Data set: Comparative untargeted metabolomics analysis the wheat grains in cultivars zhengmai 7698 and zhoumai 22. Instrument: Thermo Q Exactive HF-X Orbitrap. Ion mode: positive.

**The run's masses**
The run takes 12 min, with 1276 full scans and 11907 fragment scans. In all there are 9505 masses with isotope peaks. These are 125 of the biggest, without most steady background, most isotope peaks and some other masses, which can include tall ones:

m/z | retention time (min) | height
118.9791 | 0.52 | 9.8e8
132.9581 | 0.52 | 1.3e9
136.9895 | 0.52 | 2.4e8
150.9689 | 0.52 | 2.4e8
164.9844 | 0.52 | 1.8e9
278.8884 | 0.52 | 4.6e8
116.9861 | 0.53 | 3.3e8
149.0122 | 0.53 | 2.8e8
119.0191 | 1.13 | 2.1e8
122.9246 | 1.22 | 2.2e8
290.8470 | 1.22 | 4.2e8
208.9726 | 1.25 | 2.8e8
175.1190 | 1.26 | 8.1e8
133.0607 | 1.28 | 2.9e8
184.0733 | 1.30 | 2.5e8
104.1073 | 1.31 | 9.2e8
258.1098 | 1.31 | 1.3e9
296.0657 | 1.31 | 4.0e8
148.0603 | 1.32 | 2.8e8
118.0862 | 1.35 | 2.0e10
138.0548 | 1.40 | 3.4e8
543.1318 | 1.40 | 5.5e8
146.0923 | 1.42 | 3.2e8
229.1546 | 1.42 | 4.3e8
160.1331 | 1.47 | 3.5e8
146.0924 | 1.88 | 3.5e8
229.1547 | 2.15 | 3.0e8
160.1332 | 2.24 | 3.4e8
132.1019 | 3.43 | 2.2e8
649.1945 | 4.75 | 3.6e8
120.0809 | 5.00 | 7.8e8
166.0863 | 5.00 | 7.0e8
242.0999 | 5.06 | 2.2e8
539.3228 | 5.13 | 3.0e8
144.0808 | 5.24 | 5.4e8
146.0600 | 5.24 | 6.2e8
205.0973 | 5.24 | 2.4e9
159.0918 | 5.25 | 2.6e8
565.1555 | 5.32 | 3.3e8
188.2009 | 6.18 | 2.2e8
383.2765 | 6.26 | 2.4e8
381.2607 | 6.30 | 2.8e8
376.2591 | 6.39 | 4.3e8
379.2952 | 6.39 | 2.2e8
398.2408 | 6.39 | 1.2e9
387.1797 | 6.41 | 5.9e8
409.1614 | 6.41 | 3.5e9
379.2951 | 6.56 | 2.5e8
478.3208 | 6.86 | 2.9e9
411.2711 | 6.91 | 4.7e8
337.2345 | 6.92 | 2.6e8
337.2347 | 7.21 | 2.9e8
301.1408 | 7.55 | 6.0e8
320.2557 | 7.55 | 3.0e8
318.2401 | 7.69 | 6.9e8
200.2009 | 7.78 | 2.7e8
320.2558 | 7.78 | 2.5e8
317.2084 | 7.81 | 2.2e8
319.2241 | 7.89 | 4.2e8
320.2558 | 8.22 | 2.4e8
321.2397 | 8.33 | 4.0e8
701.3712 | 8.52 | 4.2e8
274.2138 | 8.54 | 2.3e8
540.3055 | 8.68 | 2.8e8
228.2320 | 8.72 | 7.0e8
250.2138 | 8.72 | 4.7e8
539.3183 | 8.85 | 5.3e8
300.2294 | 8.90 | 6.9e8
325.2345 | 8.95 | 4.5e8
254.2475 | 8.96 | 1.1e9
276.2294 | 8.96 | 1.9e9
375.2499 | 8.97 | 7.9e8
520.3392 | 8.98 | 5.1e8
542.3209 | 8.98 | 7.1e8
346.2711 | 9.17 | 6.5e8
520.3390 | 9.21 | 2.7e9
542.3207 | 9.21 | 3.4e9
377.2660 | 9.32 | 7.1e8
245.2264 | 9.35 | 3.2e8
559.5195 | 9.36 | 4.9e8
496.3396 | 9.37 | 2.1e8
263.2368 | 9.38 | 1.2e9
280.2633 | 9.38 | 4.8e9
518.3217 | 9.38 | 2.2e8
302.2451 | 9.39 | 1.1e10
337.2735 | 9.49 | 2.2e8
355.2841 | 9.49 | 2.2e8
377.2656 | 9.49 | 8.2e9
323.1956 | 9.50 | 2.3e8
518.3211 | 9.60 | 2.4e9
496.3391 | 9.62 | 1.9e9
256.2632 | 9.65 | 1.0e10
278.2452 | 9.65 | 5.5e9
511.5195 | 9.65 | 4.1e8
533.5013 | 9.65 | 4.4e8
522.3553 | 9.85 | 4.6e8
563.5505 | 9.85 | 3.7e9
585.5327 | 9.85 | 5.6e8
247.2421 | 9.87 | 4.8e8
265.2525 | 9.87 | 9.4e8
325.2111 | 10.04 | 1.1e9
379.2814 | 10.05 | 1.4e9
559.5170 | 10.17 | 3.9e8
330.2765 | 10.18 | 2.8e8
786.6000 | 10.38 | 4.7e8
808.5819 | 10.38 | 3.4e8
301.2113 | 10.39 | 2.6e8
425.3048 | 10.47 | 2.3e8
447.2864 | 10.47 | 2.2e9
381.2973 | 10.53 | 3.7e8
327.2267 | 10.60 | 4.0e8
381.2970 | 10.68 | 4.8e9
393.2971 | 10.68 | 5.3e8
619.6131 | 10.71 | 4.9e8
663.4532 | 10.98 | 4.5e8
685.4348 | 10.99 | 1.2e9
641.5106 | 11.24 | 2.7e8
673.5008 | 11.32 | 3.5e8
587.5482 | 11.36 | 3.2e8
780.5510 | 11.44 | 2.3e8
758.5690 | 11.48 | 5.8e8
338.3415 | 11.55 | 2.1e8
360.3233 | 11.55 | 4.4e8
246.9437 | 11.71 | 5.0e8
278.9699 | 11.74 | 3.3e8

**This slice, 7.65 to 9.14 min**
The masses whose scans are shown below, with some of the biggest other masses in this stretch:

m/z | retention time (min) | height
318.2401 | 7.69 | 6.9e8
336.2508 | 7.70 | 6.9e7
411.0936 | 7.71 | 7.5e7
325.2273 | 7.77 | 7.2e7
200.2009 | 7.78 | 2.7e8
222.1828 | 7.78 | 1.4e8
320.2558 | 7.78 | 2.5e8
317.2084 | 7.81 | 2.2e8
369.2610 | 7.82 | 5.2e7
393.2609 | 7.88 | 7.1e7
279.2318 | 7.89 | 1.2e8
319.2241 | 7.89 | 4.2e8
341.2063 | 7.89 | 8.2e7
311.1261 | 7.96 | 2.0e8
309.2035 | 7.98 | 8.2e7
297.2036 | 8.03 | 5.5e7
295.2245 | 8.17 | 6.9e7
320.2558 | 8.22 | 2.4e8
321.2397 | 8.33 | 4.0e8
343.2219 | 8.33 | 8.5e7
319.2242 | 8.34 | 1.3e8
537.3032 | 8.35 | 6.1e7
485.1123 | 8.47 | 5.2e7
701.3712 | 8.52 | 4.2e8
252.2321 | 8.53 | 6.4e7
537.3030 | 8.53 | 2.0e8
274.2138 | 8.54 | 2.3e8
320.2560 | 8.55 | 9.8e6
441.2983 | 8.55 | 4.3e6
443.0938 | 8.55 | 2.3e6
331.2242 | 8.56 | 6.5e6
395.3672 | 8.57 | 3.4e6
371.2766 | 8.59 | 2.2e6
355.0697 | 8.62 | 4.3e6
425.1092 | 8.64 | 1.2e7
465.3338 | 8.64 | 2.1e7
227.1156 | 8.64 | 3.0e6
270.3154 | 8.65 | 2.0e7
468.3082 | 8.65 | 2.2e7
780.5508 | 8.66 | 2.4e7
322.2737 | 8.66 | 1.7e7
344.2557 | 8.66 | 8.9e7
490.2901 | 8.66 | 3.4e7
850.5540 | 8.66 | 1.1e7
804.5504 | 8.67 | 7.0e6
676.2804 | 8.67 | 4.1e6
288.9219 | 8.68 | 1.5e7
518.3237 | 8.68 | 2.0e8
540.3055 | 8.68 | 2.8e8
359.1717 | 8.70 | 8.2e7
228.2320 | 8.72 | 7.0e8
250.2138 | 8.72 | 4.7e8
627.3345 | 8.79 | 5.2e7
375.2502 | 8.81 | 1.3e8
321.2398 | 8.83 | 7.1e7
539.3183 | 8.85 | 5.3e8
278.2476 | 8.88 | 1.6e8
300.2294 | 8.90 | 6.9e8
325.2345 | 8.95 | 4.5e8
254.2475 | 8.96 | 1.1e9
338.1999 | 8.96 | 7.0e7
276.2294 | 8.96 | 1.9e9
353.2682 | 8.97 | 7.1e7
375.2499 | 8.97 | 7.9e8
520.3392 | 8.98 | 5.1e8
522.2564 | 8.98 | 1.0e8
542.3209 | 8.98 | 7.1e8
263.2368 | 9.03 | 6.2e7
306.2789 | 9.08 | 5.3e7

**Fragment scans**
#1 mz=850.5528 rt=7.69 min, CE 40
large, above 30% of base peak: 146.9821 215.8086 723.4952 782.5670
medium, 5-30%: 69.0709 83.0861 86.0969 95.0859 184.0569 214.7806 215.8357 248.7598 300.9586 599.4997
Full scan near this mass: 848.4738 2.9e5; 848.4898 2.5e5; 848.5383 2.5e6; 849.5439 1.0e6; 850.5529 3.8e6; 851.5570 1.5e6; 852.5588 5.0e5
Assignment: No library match. No formula scored well. Low-mass fragments fit 95.0859 C7H11+, 86.0969 C5H12N+, 83.0861 C6H11+. Often a marker: 86.0969 (leucine or isoleucine immonium); isomers are possible.

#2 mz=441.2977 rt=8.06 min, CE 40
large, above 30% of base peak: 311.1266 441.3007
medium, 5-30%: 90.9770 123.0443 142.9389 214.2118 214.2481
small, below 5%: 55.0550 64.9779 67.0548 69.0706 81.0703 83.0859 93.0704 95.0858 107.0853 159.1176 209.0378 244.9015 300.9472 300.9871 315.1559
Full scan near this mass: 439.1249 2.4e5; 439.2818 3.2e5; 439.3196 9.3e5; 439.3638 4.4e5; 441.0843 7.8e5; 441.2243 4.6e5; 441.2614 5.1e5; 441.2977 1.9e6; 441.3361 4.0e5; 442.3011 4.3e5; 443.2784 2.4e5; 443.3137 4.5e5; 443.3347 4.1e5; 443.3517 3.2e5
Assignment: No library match. No formula scored well. Low-mass fragments fit 159.1176 C12H15+, 123.0443 C7H7O2+, 107.0853 C8H11+, 95.0858 C7H11+, 93.0704 C7H9+, 83.0859 C6H11+, 81.0703 C6H9+, 69.0706 C5H9+, 67.0548 C5H7+, 55.0550 C4H7+. The spectrum may be mixed.

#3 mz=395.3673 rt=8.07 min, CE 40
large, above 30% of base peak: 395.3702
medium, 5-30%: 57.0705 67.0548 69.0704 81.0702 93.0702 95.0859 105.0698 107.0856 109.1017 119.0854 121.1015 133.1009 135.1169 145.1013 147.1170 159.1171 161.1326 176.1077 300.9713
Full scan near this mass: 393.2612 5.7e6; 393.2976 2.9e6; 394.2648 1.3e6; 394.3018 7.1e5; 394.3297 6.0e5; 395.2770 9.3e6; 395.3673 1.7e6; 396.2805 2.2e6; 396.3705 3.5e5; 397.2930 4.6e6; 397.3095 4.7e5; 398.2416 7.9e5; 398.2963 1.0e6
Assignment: C29H47+; most likely C29H50O2 as [M+H-2H2O]+. No structure assigned. Class: Steroids and steroid derivatives. The spectrum may be mixed.
Annotated peaks:
  57.0705: C4H9+
  67.0548: C5H7+
  69.0704: C5H9+
  81.0702: C6H9+
  93.0702: C7H9+
  95.0859: C7H11+
  105.0698: C8H9+
  107.0856: C8H11+
  109.1017: C8H13+
  119.0854: C9H11+
  121.1015: C9H13+
  133.1009: C10H13+
  135.1169: C10H15+
  145.1013: C11H13+
  147.1170: C11H15+
  159.1171: C12H15+
  161.1326: C12H17+
  395.3702: C29H47+ (precursor)

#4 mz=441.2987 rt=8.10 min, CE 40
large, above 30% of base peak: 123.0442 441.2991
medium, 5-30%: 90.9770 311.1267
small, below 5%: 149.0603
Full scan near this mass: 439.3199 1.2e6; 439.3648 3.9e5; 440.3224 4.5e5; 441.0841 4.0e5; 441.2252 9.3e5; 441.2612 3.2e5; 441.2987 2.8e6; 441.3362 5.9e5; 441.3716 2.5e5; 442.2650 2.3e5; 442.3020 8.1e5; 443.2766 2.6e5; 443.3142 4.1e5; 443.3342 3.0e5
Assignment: Best ion formula, uncertain: C28H41O4+. The call may need more than this one scan.
Annotated peaks:
  123.0442: C7H7O2+
  149.0603: C9H9O2+
  441.2991: C28H41O4+ (precursor)

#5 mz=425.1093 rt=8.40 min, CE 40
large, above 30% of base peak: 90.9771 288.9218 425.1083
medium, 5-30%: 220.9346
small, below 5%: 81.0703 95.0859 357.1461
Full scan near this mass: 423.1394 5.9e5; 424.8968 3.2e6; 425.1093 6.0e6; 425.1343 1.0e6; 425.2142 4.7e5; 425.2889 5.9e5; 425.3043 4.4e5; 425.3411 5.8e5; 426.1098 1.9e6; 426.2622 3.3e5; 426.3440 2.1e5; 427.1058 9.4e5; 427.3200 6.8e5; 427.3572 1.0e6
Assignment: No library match. No formula scored well. Low-mass fragments fit 95.0859 C7H11+, 81.0703 C6H9+. The spectrum may be mixed.

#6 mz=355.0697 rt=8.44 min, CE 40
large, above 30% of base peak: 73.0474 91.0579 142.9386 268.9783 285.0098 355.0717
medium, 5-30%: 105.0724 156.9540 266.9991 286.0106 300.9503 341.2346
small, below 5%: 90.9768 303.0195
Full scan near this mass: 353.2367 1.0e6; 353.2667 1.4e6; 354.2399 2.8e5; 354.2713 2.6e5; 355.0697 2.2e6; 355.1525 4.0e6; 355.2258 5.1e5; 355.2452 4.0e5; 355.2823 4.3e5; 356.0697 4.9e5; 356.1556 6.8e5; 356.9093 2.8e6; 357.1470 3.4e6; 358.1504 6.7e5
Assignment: Likely siloxane background ion. The spectrum may be mixed.

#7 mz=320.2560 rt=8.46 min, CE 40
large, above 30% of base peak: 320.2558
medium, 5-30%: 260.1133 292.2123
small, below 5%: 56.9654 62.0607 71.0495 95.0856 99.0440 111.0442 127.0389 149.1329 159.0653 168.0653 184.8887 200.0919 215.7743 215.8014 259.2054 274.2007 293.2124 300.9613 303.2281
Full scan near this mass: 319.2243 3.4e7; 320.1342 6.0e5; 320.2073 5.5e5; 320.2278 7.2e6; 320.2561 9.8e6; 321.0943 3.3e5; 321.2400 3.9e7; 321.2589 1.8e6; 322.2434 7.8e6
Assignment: Ion formula C18H35NNaO2+; adduct and structure open. Another ion of the same compound would help confirm this.

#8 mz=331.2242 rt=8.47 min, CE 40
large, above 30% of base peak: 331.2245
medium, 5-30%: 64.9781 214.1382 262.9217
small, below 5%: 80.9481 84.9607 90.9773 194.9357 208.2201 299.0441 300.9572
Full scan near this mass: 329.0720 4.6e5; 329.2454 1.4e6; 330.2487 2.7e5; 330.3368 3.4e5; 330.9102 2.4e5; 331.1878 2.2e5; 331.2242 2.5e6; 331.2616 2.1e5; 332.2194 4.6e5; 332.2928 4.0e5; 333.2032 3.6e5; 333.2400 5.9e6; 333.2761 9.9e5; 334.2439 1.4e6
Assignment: Ion formula C19H32NaO3+; adduct and structure open. Another ion of the same compound would help confirm this.

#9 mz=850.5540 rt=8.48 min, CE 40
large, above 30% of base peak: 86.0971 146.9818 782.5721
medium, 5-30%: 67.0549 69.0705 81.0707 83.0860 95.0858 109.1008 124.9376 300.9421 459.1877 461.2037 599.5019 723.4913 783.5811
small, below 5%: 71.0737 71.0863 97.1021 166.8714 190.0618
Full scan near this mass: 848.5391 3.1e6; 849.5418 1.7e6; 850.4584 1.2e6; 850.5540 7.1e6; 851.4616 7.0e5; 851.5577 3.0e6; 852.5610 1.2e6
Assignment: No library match. No formula scored well. Low-mass fragments fit 109.1008 C8H13+, 95.0858 C7H11+, 86.0971 C5H12N+, 83.0860 C6H11+, 81.0707 C6H9+, 69.0705 C5H9+, 67.0549 C5H7+. Often a marker: 86.0971 (leucine or isoleucine immonium); isomers are possible.

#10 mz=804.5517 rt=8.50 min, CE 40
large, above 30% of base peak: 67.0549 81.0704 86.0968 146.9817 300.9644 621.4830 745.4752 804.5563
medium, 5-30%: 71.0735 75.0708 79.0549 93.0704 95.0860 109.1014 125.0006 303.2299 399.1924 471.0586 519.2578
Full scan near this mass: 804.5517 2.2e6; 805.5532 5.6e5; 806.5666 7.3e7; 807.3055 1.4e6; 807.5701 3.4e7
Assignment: Tentatively the lipid PC 36:4 (C44H80NO8P, [M+Na]+).
Annotated peaks:
  67.0549: C5H7+
  79.0549: C6H7+
  81.0704: C6H9+
  86.0968: C5H12N+
  93.0704: C7H9+
  95.0860: C7H11+
  109.1014: C8H13+
  146.9817: C2H5NaO4P+
  303.2299: C18H32NaO2+
  804.5563: C44H80NNaO8P+ (precursor)

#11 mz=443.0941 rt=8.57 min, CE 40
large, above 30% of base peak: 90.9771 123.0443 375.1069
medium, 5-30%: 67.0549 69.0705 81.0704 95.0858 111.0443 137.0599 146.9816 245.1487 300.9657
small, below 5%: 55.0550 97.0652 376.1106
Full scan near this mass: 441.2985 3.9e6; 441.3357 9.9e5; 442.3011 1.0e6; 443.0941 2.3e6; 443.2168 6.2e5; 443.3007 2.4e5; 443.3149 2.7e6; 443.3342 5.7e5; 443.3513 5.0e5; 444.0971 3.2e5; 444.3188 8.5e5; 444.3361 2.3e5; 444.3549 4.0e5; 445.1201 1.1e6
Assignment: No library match. No formula scored well. Low-mass fragments fit 123.0443 C7H7O2+, 111.0443 C6H7O2+, 95.0858 C7H11+, 81.0704 C6H9+, 69.0705 C5H9+, 67.0549 C5H7+. The spectrum may be mixed.

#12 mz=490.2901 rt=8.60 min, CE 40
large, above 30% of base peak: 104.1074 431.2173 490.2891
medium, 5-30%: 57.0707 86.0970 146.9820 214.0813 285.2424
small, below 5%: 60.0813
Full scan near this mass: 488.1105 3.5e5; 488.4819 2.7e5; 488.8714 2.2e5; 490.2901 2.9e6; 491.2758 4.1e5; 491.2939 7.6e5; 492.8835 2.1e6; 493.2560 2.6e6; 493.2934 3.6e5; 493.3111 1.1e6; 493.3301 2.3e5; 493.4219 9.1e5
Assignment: Lipid LPC 14:0 (C22H46NO7P, [M+Na]+), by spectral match.
Annotated peaks:
  86.0970: C5H12N+
  104.1074: C5H14NO+
  146.9820: C2H5NaO4P+
  285.2424: C17H33O3+
  431.2173: C19H37NaO7P+
  490.2891: C22H46NNaO7P+ (precursor)

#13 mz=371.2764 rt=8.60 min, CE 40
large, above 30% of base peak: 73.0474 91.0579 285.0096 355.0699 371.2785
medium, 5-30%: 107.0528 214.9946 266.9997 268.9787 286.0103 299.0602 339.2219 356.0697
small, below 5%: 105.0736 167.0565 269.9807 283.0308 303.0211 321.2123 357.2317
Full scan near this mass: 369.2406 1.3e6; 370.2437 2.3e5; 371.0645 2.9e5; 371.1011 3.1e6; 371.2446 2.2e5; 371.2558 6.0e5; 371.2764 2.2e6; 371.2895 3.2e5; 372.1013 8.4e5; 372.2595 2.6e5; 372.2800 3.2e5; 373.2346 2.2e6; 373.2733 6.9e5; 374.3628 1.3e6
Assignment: Likely siloxane background ion. The spectrum may be mixed.

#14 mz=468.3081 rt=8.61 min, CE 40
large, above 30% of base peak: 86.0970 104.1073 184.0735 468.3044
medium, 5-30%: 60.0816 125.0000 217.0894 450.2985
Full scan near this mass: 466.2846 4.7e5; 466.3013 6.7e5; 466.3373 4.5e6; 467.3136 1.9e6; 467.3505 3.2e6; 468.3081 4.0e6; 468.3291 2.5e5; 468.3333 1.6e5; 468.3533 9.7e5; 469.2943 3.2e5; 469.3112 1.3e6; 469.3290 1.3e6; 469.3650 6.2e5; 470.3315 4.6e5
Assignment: Comes out with scan 12, and together they fit one molecule, C22H46NO7P, as [M+Na]+ there and [M+H]+ here. lysophosphatidylcholine; LPC 14:0; C22H46NO7P; [M+H]+.
Annotated peaks:
  60.0816: C3H10N+
  86.0970: C5H12N+
  104.1073: C5H14NO+
  125.0000: C2H6O4P+
  184.0735: C5H15NO4P+
  450.2985: C22H45NO6P+
  468.3044: C22H47NO7P+ (precursor)

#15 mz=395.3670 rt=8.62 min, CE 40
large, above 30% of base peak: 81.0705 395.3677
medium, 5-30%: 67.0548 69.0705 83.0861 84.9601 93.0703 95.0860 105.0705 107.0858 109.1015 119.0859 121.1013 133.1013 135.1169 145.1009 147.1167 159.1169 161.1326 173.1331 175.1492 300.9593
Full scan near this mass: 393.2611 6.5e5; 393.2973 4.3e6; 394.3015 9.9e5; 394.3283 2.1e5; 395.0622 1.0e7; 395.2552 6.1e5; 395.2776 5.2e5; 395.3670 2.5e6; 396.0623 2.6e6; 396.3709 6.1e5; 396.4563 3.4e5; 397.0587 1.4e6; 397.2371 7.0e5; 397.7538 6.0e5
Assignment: C29H47+; most likely C29H50O2 as [M+H-2H2O]+. No structure assigned. Class: Steroids and steroid derivatives. The spectrum may be mixed.
Annotated peaks:
  67.0548: C5H7+
  69.0705: C5H9+
  81.0705: C6H9+
  83.0861: C6H11+
  93.0703: C7H9+
  95.0860: C7H11+
  105.0705: C8H9+
  107.0858: C8H11+
  109.1015: C8H13+
  119.0859: C9H11+
  121.1013: C9H13+
  133.1013: C10H13+
  135.1169: C10H15+
  145.1009: C11H13+
  147.1167: C11H15+
  159.1169: C12H15+
  161.1326: C12H17+
  173.1331: C13H17+
  175.1492: C13H19+
  395.3677: C29H47+ (precursor)

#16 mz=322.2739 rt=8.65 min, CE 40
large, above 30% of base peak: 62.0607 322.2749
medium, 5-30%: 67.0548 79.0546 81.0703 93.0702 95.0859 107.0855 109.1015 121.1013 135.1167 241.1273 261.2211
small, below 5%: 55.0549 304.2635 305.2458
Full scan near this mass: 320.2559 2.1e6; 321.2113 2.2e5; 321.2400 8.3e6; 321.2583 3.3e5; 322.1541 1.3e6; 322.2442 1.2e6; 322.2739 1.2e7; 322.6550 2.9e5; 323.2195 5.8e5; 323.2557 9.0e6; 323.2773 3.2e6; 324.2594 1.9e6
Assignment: Ion formula C20H36NO2+; adduct and structure open.
Annotated peaks:
  55.0549: C4H7+
  62.0607: C2H8NO+
  67.0548: C5H7+
  79.0546: C6H7+
  81.0703: C6H9+
  93.0702: C7H9+
  95.0859: C7H11+
  107.0855: C8H11+
  109.1015: C8H13+
  121.1013: C9H13+
  135.1167: C10H15+
  261.2211: C18H29O+
  304.2635: C20H34NO+
  322.2749: C20H36NO2+ (precursor)

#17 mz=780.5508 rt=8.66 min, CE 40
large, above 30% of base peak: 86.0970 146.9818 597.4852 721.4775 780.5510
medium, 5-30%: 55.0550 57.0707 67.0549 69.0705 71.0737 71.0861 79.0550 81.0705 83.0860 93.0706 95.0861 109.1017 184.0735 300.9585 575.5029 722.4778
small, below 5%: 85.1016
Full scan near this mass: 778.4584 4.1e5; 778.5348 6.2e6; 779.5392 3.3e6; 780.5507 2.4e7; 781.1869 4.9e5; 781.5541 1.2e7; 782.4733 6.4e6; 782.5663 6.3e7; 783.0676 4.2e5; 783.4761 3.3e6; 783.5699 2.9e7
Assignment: Ion formula C42H80NNaO8P+; adduct and structure open.
Annotated peaks:
  55.0550: C4H7+
  57.0707: C4H9+
  67.0549: C5H7+
  69.0705: C5H9+
  71.0861: C5H11+
  79.0550: C6H7+
  81.0705: C6H9+
  83.0860: C6H11+
  85.1016: C6H13+
  86.0970: C5H12N+
  93.0706: C7H9+
  95.0861: C7H11+
  109.1017: C8H13+
  146.9818: C2H5NaO4P+
  721.4775: C39H71NaO8P+
  722.4778: C38H70NNaO8P+
  780.5510: C42H80NNaO8P+ (precursor)

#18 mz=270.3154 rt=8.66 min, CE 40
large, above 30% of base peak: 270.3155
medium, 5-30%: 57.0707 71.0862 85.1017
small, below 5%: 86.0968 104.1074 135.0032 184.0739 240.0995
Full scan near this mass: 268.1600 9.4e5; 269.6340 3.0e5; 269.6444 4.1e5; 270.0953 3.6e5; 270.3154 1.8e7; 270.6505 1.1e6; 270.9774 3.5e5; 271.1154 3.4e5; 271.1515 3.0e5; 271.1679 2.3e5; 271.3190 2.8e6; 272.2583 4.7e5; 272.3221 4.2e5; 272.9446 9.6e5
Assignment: Ion formula C18H40N+; adduct and structure open.
Annotated peaks:
  57.0707: C4H9+
  71.0862: C5H11+
  85.1017: C6H13+
  86.0968: C5H12N+
  270.3155: C18H40N+ (precursor)

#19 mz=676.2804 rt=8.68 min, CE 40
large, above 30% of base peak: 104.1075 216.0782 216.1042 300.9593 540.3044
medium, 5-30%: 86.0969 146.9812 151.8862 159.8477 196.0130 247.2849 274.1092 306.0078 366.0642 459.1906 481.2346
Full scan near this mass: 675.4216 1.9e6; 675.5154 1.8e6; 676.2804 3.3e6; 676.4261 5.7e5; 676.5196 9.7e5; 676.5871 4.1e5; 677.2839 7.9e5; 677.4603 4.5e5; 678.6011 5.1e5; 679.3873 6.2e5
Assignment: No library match. Candidate ion formulas, none certain: C29H51NNaO11S2+, score 0.11. Low-mass fragments fit 104.1075 C5H14NO+, 86.0969 C5H12N+. Often a marker: 104.1075 (choline), 86.0969 (leucine or isoleucine immonium); isomers are possible.

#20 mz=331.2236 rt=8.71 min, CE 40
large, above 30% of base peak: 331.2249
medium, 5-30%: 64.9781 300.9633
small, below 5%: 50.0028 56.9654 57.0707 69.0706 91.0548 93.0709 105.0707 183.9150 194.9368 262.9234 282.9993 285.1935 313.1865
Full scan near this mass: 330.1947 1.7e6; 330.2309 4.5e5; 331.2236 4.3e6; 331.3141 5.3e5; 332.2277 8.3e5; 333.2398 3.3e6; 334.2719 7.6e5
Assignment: Best ion formula, uncertain: C19H32NaO3+. Another ion of the same compound would help confirm this.

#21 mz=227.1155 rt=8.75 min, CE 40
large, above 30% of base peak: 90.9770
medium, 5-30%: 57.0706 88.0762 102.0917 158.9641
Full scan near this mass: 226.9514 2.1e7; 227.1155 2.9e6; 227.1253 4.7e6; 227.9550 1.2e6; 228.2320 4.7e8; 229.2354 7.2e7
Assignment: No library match. No formula scored well. Low-mass fragments fit 102.0917 C5H12NO+, 88.0762 C4H10NO+, 57.0706 C4H9+. The spectrum may be mixed.

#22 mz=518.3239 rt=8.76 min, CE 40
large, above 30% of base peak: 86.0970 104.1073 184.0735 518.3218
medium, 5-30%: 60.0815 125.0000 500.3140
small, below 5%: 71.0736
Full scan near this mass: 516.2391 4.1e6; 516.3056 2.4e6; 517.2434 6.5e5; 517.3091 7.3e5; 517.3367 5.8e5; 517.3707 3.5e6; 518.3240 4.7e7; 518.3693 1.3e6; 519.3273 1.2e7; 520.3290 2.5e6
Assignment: [M+H]+ of LPC 18:3, C26H48NO7P (rule-based lipid annotation). Double-bond position and branching are not determined.
Annotated peaks:
  60.0815: C3H10N+
  86.0970: C5H12N+
  104.1073: C5H14NO+
  125.0000: C2H6O4P+
  184.0735: C5H15NO4P+
  500.3140: C26H47NO6P+
  518.3218: C26H49NO7P+ (precursor)

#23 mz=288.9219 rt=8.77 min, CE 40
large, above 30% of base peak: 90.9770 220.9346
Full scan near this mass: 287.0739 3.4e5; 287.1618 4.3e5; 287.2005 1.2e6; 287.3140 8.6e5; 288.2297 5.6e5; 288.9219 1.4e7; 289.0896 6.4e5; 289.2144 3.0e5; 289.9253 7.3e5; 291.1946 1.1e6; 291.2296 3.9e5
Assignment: Likely inorganic or metal-containing ion.

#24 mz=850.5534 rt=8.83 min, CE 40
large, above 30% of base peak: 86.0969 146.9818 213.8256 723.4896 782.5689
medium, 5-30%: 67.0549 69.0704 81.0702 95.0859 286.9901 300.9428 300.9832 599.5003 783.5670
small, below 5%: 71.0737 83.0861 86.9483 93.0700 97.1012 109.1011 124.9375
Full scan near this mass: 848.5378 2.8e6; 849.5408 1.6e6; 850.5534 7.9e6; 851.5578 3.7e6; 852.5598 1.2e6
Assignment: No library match. No formula scored well. Low-mass fragments fit 95.0859 C7H11+, 86.0969 C5H12N+, 81.0702 C6H9+, 69.0704 C5H9+, 67.0549 C5H7+. Often a marker: 86.0969 (leucine or isoleucine immonium); isomers are possible.

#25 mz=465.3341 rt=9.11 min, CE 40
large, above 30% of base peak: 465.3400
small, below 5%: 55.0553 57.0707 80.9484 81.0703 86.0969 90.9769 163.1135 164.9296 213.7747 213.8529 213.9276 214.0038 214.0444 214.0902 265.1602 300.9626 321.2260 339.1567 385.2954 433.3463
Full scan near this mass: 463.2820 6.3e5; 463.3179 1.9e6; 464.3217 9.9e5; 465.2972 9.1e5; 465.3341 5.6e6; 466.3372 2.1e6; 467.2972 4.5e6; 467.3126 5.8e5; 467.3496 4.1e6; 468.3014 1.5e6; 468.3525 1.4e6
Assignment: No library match. No formula scored well. Low-mass fragments fit 86.0969 C5H12N+, 81.0703 C6H9+, 57.0707 C4H9+. Often a marker: 86.0969 (leucine or isoleucine immonium); isomers are possible.

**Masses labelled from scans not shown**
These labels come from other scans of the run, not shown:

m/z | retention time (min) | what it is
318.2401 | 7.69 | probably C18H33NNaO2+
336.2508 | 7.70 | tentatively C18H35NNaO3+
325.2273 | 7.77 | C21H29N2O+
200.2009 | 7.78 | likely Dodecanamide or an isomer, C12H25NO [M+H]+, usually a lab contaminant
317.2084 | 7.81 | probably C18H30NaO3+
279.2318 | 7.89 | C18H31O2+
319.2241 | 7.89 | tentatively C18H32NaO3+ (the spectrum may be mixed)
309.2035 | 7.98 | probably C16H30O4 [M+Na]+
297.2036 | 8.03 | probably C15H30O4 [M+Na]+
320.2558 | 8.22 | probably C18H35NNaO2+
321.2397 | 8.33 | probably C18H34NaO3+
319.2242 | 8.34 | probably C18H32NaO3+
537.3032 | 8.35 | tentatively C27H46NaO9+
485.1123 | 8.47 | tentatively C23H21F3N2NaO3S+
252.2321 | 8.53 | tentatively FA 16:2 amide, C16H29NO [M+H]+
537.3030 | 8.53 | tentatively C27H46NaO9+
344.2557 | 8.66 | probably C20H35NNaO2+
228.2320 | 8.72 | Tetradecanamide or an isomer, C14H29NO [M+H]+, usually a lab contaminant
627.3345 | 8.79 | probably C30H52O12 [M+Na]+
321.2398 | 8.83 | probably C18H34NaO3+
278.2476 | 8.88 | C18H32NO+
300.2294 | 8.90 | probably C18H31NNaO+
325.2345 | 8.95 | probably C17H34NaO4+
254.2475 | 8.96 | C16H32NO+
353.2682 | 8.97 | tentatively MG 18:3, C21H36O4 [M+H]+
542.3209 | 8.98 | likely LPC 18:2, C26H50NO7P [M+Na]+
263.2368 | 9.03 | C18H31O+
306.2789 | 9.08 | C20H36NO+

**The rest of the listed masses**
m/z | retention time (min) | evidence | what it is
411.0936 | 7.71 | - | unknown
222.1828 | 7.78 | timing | probably [M+Na]+ of the molecule that gives 200.2009 (likely Dodecanamide or an isomer), usually a lab contaminant
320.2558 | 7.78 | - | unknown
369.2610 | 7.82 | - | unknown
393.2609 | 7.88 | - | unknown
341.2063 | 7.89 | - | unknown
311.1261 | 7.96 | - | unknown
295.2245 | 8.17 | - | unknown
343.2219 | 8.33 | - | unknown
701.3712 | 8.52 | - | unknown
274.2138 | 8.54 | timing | probably [M+Na]+ of the molecule that gives 252.2321 (tentatively FA 16:2 amide)
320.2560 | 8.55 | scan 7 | probably C18H35NNaO2+
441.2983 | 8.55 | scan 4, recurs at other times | tentatively C28H41O4+ (perhaps background, or a peak's tail)
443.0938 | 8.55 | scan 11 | unknown
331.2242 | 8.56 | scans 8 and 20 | probably C19H32NaO3+
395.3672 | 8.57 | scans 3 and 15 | probably C29H50O2 [M+H-2H2O]+ (the spectrum may be mixed)
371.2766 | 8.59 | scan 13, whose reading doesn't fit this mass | unknown
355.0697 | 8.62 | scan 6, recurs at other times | probably a siloxane background ion (perhaps background, or a peak's tail)
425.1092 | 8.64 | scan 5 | unknown
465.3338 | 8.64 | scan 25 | unknown
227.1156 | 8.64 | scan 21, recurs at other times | unknown (perhaps background, or a peak's tail)
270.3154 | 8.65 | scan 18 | C18H40N+
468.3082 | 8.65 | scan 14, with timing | probably [M+H]+ of the molecule that gives 490.2901 (putatively LPC 14:0)
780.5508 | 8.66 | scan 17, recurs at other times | C42H80NNaO8P+ (perhaps background, or a peak's tail)
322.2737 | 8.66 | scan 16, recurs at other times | C20H36NO2+ (perhaps background, or a peak's tail)
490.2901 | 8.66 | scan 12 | putatively LPC 14:0, C22H46NO7P [M+Na]+
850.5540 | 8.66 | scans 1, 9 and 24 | unknown
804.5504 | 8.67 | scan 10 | tentatively PC 36:4, C44H80NO8P [M+Na]+
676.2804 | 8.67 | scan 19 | unknown
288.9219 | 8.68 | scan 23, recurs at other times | probably an inorganic or metal-containing ion (perhaps background, or a peak's tail)
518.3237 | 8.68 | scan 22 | LPC 18:3, C26H48NO7P [M+H]+
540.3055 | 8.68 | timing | probably [M+Na]+ of the molecule that gives 518.3237 (LPC 18:3)
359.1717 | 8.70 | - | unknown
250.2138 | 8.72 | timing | probably [M+Na]+ of the molecule that gives 228.2320 (Tetradecanamide or an isomer), usually a lab contaminant
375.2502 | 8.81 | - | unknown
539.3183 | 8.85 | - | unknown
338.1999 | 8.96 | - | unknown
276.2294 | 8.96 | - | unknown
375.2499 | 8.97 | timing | probably [M+Na]+ of the molecule that gives 353.2682 (tentatively MG 18:3)
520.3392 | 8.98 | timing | probably [M+H]+ of the molecule that gives 542.3209 (likely LPC 18:2)
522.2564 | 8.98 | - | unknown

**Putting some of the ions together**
- At 7.78 min, 2 masses probably come from one molecule, likely Dodecanamide or an isomer (C12H25NO), usually a lab contaminant: 200.2009 [M+H]+ and 222.1828 [M+Na]+.
- At 8.53 min, 2 masses probably come from one molecule, tentatively FA 16:2 amide (C16H29NO): 252.2321 [M+H]+ and 274.2138 [M+Na]+.
- At 8.66 min, 2 masses probably come from one molecule, putatively LPC 14:0 (C22H46NO7P): 490.2901 [M+Na]+ and 468.3082 [M+H]+.
- At 8.68 min, 2 masses probably come from one molecule, LPC 18:3 (C26H48NO7P): 518.3237 [M+H]+ and 540.3055 [M+Na]+.
- At 8.72 min, 2 masses probably come from one molecule, Tetradecanamide or an isomer (C14H29NO), usually a lab contaminant: 228.2320 [M+H]+ and 250.2138 [M+Na]+.
- At 8.97 min, 2 masses probably come from one molecule, tentatively MG 18:3 (C21H36O4): 353.2682 [M+H]+ and 375.2499 [M+Na]+.
- At 8.98 min, 2 masses probably come from one molecule, likely LPC 18:2 (C26H50NO7P): 542.3209 [M+Na]+ and 520.3392 [M+H]+.